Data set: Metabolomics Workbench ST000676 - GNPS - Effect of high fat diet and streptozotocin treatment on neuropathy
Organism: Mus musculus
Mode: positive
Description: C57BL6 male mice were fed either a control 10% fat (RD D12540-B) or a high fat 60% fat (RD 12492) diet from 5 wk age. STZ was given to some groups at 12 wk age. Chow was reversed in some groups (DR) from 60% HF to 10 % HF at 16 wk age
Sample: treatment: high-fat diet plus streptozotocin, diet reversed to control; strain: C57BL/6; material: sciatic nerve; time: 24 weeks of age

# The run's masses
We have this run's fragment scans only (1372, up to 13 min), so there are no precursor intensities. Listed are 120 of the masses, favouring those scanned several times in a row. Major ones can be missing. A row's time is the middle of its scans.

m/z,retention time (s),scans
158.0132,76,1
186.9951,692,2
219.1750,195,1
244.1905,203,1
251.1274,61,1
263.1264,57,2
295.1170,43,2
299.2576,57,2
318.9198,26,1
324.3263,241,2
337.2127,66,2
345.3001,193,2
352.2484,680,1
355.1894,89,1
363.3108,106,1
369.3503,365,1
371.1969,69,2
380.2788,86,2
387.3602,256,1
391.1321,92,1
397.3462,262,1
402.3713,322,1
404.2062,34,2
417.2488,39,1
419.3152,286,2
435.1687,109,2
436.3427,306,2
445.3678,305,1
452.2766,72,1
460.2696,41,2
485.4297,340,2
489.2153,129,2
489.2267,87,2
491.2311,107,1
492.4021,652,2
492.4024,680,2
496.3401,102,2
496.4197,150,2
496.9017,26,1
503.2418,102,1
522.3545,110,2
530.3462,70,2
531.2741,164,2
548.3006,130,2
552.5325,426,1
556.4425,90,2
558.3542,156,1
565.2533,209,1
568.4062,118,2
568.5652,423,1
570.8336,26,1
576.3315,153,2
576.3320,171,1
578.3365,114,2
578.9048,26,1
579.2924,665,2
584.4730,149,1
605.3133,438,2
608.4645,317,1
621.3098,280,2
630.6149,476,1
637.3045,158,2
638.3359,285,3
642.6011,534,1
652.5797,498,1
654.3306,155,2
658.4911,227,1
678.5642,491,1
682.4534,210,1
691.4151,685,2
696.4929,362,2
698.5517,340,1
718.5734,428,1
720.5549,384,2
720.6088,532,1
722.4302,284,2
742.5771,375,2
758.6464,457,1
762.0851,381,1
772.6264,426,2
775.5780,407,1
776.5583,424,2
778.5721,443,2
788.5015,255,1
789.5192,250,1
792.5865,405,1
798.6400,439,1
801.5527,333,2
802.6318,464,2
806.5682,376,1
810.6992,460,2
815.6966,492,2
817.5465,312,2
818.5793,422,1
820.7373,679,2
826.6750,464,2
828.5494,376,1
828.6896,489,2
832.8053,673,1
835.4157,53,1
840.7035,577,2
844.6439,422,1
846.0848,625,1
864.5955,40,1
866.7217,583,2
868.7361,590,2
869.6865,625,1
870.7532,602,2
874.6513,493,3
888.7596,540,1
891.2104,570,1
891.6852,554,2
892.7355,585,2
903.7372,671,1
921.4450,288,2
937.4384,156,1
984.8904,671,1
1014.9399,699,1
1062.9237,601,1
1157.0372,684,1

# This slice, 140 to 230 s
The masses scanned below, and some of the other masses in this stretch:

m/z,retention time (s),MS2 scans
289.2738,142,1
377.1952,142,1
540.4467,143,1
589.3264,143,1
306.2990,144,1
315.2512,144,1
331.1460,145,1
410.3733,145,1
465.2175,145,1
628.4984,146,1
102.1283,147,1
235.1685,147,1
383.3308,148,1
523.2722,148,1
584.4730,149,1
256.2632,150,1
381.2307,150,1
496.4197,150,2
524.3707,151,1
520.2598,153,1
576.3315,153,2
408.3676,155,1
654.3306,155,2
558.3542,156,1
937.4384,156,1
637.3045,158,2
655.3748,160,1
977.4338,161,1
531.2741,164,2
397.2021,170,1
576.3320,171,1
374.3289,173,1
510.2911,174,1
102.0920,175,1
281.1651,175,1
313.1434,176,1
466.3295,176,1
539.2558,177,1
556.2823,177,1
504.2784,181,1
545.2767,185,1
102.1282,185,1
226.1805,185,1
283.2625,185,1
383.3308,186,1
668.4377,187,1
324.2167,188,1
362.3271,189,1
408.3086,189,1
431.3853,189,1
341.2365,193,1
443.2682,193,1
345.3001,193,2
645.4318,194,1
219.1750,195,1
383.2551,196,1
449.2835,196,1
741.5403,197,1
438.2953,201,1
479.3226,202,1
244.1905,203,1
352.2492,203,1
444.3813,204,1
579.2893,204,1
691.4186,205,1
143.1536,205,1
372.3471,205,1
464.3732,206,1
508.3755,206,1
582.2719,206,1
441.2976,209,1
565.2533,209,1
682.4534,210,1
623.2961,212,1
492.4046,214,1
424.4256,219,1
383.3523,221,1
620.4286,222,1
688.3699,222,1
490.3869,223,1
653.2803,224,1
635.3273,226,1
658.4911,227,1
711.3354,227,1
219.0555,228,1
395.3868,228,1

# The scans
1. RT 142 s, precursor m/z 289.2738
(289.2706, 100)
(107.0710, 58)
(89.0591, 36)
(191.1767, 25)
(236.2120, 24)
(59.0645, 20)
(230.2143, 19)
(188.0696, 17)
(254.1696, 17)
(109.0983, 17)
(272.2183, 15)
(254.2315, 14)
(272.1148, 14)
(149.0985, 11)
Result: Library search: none. Formula: undetermined. Low-mass fragments fit 107.0710 C4H11O3+, 89.0591 C4H9O2+. Often a marker: 89.0591 (polyethylene glycol unit); isomers are possible.

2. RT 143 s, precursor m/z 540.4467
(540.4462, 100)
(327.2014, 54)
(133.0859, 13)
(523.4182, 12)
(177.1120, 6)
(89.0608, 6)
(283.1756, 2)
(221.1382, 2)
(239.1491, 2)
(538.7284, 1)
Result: Likely formula C28H58O8 ([M+NH4]+, ion C28H62NO8+). Confidence 0.87.
Peak formulas, by exact mass:
- 540.4462 C28H62NO8+ (precursor)
- 523.4182 C28H59O8+
- 327.2014 C14H31O8+
- 283.1756 C12H27O7+
Chance of each structure for C28H58O8 [M+NH4]+:
- CCCCCCCCCCCCCCOCCOCCOCCOCCOCCOCCOCCO (0.26)
- CCCCCCCCCCCCC(C)OCCOCCOCCOCCOCCOCCOCCO (in silico) (0.06)
- other (0.68)

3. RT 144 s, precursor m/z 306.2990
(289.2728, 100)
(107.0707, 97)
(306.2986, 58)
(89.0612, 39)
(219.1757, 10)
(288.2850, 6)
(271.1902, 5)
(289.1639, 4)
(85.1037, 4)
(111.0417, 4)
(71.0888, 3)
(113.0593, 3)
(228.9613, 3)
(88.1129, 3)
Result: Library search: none. Formula: undetermined. Neutral losses: NH3 to 289.2728. Low-mass fragments fit 107.0707 C4H11O3+.

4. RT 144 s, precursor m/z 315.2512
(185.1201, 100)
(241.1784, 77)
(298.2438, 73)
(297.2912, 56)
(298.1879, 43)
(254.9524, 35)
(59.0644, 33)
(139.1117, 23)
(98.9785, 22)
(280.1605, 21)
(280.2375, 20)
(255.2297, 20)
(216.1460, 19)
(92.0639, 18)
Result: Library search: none. Formula: undetermined. Neutral losses: C2H4O2 to 255.2297.

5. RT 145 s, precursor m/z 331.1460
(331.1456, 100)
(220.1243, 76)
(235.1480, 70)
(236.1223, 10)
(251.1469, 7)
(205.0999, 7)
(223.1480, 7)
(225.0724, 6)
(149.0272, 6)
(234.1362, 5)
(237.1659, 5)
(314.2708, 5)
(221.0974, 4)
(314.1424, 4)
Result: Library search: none. Tentative formulas, best first: C18H23N2O2S+, score 0.43.

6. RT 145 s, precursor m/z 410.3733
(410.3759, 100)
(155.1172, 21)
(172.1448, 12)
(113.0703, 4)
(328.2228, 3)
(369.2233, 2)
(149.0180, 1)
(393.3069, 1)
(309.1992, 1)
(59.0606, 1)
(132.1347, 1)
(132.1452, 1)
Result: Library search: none. Tentative formulas, best first: C24H48N3O2+, score 0.22.

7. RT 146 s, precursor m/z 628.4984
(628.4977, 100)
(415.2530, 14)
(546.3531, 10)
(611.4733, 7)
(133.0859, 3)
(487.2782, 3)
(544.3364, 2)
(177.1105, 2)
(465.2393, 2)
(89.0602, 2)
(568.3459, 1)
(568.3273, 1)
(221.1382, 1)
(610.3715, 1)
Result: Likely formula C32H66O10 ([M+NH4]+, ion C32H70NO10+). This scan alone may not settle the call. Confidence 0.70.
Peak formulas, by exact mass:
- 628.4977 C32H70NO10+ (precursor)
- 611.4733 C32H67O10+
- 415.2530 C18H39O10+
- 221.1382 C10H21O5+
- 133.0859 C6H13O3+
- 89.0602 C4H9O2+
Chance of each structure for C32H66O10 [M+NH4]+:
- CCCCCCCCCCCCCCOCCOCCOCCOCCOCCOCCOCCOCCOCCO (0.34)
- other (0.66)

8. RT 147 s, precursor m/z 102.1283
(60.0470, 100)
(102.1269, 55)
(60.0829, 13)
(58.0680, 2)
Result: Best ion formula, uncertain: C6H16N+.

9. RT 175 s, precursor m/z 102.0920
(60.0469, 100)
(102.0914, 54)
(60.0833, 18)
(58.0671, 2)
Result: Best ion formula, uncertain: C5H12NO+.

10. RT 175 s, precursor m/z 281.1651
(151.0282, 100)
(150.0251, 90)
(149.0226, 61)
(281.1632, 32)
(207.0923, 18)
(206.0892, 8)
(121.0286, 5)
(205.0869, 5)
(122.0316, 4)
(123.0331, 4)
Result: Best ion formula, uncertain: C16H23O4+. The selected precursor is its M+2 isotope peak.

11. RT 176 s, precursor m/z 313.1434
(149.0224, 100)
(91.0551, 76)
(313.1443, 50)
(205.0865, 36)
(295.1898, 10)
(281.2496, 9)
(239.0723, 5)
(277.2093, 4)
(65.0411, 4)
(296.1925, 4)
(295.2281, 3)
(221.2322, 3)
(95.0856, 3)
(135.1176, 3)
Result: [M+H]+ of C19H20O4; probably Benzyl butyl phthalate, CCCCOC(=O)c1ccccc1C(=O)OCc1ccccc1 or a near isomer. Confidence 0.70.
Peak formulas, by exact mass:
- 313.1443 C19H21O4+ (precursor)
- 205.0865 C12H13O3+
- 149.0224 C8H5O3+
- 91.0551 C7H7+

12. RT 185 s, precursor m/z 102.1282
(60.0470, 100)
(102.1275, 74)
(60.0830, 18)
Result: Best ion formula, uncertain: C6H16N+.

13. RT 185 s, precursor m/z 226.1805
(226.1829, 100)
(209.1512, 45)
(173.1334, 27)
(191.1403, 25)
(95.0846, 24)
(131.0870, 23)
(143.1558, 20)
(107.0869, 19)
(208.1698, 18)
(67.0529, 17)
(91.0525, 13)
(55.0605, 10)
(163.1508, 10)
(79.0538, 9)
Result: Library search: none. Formula: undetermined. Neutral losses: H2O to 208.1698. Low-mass fragments fit 79.0538 C6H7+.

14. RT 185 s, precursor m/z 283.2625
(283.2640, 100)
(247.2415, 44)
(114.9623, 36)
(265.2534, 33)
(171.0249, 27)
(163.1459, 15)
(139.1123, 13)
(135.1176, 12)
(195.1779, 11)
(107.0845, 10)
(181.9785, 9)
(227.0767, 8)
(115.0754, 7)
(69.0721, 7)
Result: Composition C18H35O2+; not identified further.

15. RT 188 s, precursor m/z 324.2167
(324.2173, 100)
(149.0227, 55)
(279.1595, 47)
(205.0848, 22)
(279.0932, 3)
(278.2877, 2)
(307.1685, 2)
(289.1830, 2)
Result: Composition C18H30NO4+; not identified further. This scan alone may not settle the call. Confidence 0.96.
Peak formulas, by exact mass:
- 324.2173 C18H30NO4+ (precursor)
- 279.1595 C16H23O4+
- 149.0227 C8H5O3+

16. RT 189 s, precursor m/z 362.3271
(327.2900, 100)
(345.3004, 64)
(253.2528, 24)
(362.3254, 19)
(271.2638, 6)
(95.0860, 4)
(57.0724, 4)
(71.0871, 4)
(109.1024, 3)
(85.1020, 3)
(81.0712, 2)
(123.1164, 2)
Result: Probably MG 17:0, C20H40O4, as [M+NH4]+. Confidence 0.83.
Peak formulas, by exact mass:
- 362.3254 C20H44NO4+ (precursor)
- 345.3004 C20H41O4+
- 327.2900 C20H39O3+
- 271.2638 C17H35O2+
- 253.2528 C17H33O+
- 95.0860 C7H11+

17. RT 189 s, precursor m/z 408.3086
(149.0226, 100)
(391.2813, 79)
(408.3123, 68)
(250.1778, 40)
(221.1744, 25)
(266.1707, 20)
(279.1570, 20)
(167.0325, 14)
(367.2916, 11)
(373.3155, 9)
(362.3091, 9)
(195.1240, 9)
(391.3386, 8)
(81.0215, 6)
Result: Likely formula C24H38O4 ([M+NH4]+, ion C24H42NO4+).

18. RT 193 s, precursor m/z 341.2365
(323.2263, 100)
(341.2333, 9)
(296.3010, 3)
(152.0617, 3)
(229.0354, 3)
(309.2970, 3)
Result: Probably not a sample metabolite as such: calcium adduct ion, CaC18H37O3+. Confidence 0.53.

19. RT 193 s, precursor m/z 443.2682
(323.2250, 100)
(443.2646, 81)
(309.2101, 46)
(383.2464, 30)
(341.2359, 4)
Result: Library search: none. Tentative formulas, best first: C29H35N2O2+, score 0.30. Neutral losses: C2H4O2 to 383.2464.

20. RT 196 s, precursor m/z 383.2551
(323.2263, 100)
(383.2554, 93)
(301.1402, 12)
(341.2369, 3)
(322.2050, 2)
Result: Best ion formula, uncertain: C20H40KO4+. Another ion of the same compound would help confirm this.

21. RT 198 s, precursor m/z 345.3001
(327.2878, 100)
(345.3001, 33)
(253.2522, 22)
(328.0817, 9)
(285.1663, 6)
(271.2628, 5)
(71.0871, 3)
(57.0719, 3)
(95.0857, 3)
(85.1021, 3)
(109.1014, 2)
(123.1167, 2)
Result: Comes out with scan 16, and together they fit one molecule, C20H40O4, as [M+NH4]+ there and [M+H]+ here. Tentatively the lipid MG 17:0 (C20H40O4, [M+H]+). Confidence 0.62.
Peak formulas, by exact mass:
- 345.3001 C20H41O4+ (precursor)
- 327.2878 C20H39O3+
- 271.2628 C17H35O2+
- 253.2522 C17H33O+

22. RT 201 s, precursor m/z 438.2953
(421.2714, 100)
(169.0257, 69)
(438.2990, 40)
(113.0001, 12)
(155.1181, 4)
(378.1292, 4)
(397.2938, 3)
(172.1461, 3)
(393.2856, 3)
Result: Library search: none. Tentative formulas, best first: C21H45NO6P+, score 0.19. Neutral losses: NH3 to 421.2714.

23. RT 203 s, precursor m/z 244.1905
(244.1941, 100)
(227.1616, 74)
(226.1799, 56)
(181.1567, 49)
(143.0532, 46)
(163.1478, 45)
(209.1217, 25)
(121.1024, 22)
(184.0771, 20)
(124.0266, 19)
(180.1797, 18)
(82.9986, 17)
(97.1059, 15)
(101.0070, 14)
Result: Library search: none. Formula: undetermined. Neutral losses: H2O to 226.1799.

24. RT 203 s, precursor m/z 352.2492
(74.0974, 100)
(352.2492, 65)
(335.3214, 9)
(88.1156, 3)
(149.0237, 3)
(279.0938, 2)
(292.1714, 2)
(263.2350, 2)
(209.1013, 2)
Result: Composition C20H34NO4+; not identified further. This scan alone may not settle the call. Confidence 0.91.
Peak formulas, by exact mass:
- 352.2492 C20H34NO4+ (precursor)
- 74.0974 C4H12N+

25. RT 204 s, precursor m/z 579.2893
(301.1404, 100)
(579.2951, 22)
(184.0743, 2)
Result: Composition C32H44NaO8+; not identified further. This scan alone may not settle the call. Confidence 0.92.
Peak formulas, by exact mass:
- 579.2951 C32H44NaO8+ (precursor)
- 301.1404 C16H22NaO4+

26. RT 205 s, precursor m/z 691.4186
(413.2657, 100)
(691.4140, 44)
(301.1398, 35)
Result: Composition C40H60NaO8+; not identified further. This scan alone may not settle the call. Confidence 0.91.
Peak formulas, by exact mass:
- 691.4140 C40H60NaO8+ (precursor)
- 301.1398 C16H22NaO4+

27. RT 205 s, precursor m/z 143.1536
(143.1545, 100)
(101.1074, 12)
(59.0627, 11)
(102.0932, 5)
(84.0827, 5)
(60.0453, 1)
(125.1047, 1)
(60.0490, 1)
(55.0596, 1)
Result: Best ion formula, uncertain: C8H19N2+. Another ion of the same compound would help confirm this.

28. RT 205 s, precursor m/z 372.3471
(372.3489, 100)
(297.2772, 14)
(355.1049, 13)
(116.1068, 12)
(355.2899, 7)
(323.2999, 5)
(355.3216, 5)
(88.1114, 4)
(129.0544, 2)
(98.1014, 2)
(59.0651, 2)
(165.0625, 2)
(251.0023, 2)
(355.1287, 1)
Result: Best ion formula, uncertain: C22H46NO3+. This spectrum alone may not be enough to confirm it. Confidence 0.64.
Peak formulas, by exact mass:
- 372.3489 C22H46NO3+ (precursor)
- 355.3216 C22H43O3+
- 297.2772 C19H37O2+
- 129.0544 C6H9O3+

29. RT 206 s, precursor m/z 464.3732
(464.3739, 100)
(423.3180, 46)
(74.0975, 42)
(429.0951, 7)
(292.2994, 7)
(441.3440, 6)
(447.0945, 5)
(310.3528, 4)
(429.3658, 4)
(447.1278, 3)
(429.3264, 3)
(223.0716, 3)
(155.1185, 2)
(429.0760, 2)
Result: Best ion formula, uncertain: C28H50NO4+. This scan alone may not settle the call.

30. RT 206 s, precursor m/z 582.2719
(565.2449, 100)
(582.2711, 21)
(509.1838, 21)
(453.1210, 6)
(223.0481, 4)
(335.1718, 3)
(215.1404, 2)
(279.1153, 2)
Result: Best ion formula, uncertain: C29H46NO7P2+. Confidence 0.59.
Peak formulas, by exact mass:
- 582.2711 C29H46NO7P2+ (precursor)
- 565.2449 C29H43O7P2+
- 509.1838 C25H35O7P2+
- 453.1210 C21H27O7P2+

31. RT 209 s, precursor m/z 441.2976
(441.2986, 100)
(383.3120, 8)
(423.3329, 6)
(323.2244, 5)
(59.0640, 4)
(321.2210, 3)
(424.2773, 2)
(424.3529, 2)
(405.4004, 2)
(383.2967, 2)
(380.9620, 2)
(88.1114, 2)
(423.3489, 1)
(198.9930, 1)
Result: Composition C26H42NaO4+; not identified further. Another ion of the same compound would help confirm this.

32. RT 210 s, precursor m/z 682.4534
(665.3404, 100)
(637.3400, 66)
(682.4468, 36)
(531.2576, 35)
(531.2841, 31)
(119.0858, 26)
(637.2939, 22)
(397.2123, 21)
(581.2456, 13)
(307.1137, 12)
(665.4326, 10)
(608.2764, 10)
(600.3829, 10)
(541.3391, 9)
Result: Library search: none. Formula: undetermined. Neutral losses: NH3 to 665.4326. Low-mass fragments fit 119.0858 C9H11+.

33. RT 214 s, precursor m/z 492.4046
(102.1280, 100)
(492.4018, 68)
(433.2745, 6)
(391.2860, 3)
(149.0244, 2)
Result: Best ion formula, uncertain: C30H54NO4+. Confidence 0.81.

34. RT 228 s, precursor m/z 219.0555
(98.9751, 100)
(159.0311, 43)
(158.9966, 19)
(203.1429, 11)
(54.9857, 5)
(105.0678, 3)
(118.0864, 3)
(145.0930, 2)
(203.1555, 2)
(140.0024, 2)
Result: Likely metal adduct ion. Confidence 0.50.

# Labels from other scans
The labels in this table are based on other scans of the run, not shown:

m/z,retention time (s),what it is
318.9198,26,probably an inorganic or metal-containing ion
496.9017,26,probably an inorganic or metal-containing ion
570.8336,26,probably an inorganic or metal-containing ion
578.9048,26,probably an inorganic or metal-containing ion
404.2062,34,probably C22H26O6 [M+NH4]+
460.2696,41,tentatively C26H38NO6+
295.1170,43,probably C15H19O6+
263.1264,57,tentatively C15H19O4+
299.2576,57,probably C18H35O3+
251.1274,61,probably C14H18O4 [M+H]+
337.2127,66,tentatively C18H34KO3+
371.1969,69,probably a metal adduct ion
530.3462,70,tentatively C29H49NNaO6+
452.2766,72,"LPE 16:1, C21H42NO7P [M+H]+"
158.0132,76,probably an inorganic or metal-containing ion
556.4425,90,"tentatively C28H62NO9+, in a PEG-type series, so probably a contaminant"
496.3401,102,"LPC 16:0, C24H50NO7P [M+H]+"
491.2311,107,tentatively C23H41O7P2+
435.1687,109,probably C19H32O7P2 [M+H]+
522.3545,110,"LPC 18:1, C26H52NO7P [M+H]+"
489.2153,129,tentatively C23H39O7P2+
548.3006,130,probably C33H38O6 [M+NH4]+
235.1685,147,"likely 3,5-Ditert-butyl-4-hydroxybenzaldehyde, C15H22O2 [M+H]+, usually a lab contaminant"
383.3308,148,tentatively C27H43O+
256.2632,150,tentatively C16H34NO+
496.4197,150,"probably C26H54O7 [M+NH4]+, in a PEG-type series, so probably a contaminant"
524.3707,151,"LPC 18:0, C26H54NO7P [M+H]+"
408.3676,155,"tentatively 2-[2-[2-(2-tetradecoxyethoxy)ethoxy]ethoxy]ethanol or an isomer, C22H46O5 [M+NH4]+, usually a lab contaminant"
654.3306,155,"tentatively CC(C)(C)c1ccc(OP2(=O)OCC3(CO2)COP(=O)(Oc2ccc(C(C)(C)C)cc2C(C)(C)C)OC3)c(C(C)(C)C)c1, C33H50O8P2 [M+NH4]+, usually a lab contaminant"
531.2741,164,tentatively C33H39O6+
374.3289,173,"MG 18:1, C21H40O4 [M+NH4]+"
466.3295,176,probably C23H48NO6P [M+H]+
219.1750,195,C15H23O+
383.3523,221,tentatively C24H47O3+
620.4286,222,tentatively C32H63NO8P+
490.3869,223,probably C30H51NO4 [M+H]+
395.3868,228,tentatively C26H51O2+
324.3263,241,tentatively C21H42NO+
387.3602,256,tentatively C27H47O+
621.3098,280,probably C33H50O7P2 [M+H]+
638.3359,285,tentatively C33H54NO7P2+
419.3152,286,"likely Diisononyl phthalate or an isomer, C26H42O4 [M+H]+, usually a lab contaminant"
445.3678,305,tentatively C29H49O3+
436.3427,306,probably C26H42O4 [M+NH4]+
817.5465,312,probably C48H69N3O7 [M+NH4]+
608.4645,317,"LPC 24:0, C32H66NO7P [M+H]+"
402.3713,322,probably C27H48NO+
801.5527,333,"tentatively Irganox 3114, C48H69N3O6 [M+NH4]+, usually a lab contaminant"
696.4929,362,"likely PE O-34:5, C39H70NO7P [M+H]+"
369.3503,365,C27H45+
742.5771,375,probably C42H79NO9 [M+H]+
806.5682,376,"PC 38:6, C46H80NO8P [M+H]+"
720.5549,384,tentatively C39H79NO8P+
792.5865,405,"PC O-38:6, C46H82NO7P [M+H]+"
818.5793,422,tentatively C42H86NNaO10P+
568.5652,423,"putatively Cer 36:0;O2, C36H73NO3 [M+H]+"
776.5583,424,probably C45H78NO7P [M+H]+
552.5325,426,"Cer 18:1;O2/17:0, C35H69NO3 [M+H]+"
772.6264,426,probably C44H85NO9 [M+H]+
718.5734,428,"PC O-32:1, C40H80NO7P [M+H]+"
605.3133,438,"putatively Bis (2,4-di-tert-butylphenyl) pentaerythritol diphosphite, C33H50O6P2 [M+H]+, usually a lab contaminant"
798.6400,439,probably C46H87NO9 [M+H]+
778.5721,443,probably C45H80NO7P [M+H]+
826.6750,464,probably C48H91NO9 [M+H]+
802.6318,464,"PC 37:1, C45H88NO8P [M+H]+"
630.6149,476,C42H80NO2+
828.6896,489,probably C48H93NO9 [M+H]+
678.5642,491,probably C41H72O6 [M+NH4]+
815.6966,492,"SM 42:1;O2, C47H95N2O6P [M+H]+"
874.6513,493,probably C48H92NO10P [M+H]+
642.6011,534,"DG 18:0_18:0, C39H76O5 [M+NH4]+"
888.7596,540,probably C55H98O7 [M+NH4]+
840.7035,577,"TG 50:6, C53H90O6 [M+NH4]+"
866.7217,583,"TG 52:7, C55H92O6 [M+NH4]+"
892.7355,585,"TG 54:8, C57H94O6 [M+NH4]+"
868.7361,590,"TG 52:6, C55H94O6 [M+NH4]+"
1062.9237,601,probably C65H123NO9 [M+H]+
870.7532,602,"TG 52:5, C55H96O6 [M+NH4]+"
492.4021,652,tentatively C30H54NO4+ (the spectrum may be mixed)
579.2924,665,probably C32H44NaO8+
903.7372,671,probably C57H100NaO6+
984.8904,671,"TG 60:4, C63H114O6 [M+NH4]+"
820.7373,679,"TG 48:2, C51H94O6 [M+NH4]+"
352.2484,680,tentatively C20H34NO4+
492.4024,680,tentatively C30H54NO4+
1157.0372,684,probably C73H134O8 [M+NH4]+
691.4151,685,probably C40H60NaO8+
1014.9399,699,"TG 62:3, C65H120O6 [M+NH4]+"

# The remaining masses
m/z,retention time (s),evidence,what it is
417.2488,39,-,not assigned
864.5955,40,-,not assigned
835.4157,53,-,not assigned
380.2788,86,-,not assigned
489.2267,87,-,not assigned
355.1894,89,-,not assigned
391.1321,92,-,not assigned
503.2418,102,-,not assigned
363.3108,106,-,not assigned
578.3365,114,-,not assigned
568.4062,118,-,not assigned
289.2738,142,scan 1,not assigned
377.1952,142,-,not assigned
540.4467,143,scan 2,"probably C28H58O8 [M+NH4]+, in a PEG-type series, so probably a contaminant"
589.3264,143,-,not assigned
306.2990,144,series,"probably an ethoxylated polymer, in a series 44.026 Da apart in neutral mass"
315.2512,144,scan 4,not assigned
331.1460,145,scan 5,not assigned
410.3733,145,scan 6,not assigned
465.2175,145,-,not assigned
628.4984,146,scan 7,"probably C32H66O10 [M+NH4]+, in a PEG-type series, so probably a contaminant"
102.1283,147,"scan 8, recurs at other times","tentatively C6H16N+ (perhaps background, or a peak's tail)"
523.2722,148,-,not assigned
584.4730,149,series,"probably an ethoxylated polymer, in a series 44.026 Da apart in neutral mass"
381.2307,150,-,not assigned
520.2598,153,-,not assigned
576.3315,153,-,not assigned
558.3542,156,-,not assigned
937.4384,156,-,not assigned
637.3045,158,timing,"probably [M+H]+ of the molecule that gives 654.3306 (C33H50O8P2), usually a lab contaminant"
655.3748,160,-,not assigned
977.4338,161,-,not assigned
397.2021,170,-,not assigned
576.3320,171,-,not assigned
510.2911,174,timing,probably [M+2Na-H]+ of the molecule that gives 466.3295 (C23H48NO6P)
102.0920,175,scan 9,tentatively C5H12NO+
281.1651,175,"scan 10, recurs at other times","perhaps an isotope peak of C16H23O4+ (perhaps background, or a peak's tail)"
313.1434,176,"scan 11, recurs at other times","likely Benzyl butyl phthalate or an isomer, C19H20O4 [M+H]+, usually a lab contaminant (perhaps background, or a peak's tail)"
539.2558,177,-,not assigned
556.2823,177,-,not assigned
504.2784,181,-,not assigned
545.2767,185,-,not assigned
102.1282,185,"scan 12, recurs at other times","tentatively C6H16N+ (perhaps background, or a peak's tail)"
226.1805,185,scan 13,not assigned
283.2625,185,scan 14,probably C18H35O2+
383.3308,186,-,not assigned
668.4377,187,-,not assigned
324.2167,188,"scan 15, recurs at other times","probably C18H30NO4+ (perhaps background, or a peak's tail)"
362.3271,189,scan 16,"likely MG 17:0, C20H40O4 [M+NH4]+"
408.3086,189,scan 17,probably C24H38O4 [M+NH4]+
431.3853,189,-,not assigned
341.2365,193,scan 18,probably a calcium adduct ion
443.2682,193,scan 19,not assigned
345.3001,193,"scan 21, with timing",probably [M+H]+ of the molecule that gives 362.3271 (likely MG 17:0)
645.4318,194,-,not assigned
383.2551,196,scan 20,tentatively C20H40KO4+
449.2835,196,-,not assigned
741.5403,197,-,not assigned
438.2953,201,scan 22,not assigned
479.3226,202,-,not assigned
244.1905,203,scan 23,not assigned
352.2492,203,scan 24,probably C20H34NO4+
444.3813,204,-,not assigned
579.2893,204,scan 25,probably C32H44NaO8+
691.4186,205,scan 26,probably C40H60NaO8+
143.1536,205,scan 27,tentatively C8H19N2+
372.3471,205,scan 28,tentatively C22H46NO3+
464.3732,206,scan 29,tentatively C28H50NO4+
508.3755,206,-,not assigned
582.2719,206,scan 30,tentatively C29H46NO7P2+
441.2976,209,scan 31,probably C26H42NaO4+
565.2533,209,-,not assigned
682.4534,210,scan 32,not assigned
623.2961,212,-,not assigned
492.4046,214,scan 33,tentatively C30H54NO4+
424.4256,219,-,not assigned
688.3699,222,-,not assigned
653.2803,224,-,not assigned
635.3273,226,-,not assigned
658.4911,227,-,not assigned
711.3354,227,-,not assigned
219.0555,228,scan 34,probably a metal adduct ion
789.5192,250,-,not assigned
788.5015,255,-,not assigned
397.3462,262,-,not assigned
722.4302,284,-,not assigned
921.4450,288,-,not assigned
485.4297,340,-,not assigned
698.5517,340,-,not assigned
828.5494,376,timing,probably [M+Na]+ of the molecule that gives 806.5682 (PC 38:6)
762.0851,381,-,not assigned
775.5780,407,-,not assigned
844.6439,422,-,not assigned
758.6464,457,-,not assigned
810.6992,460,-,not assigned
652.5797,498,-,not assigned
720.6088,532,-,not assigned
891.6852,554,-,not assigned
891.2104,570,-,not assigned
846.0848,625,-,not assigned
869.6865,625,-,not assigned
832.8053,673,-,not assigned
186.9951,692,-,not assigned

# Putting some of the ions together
- At 155 s, 2 masses probably come from one molecule, tentatively CC(C)(C)c1ccc(OP2(=O)OCC3(CO2)COP(=O)(Oc2ccc(C(C)(C)C)cc2C(C)(C)C)OC3)c(C(C)(C)C)c1 (C33H50O8P2), usually a lab contaminant: 654.3306 [M+NH4]+ and 637.3045 [M+H]+.
- At 176 s, 2 masses probably come from one molecule, C23H48NO6P: 466.3295 [M+H]+ and 510.2911 [M+2Na-H]+.
- At 189 s, 2 masses probably come from one molecule, likely MG 17:0 (C20H40O4): 362.3271 [M+NH4]+ and 345.3001 [M+H]+.
- At 376 s, 2 masses probably come from one molecule, PC 38:6 (C46H80NO8P): 806.5682 [M+H]+ and 828.5494 [M+Na]+.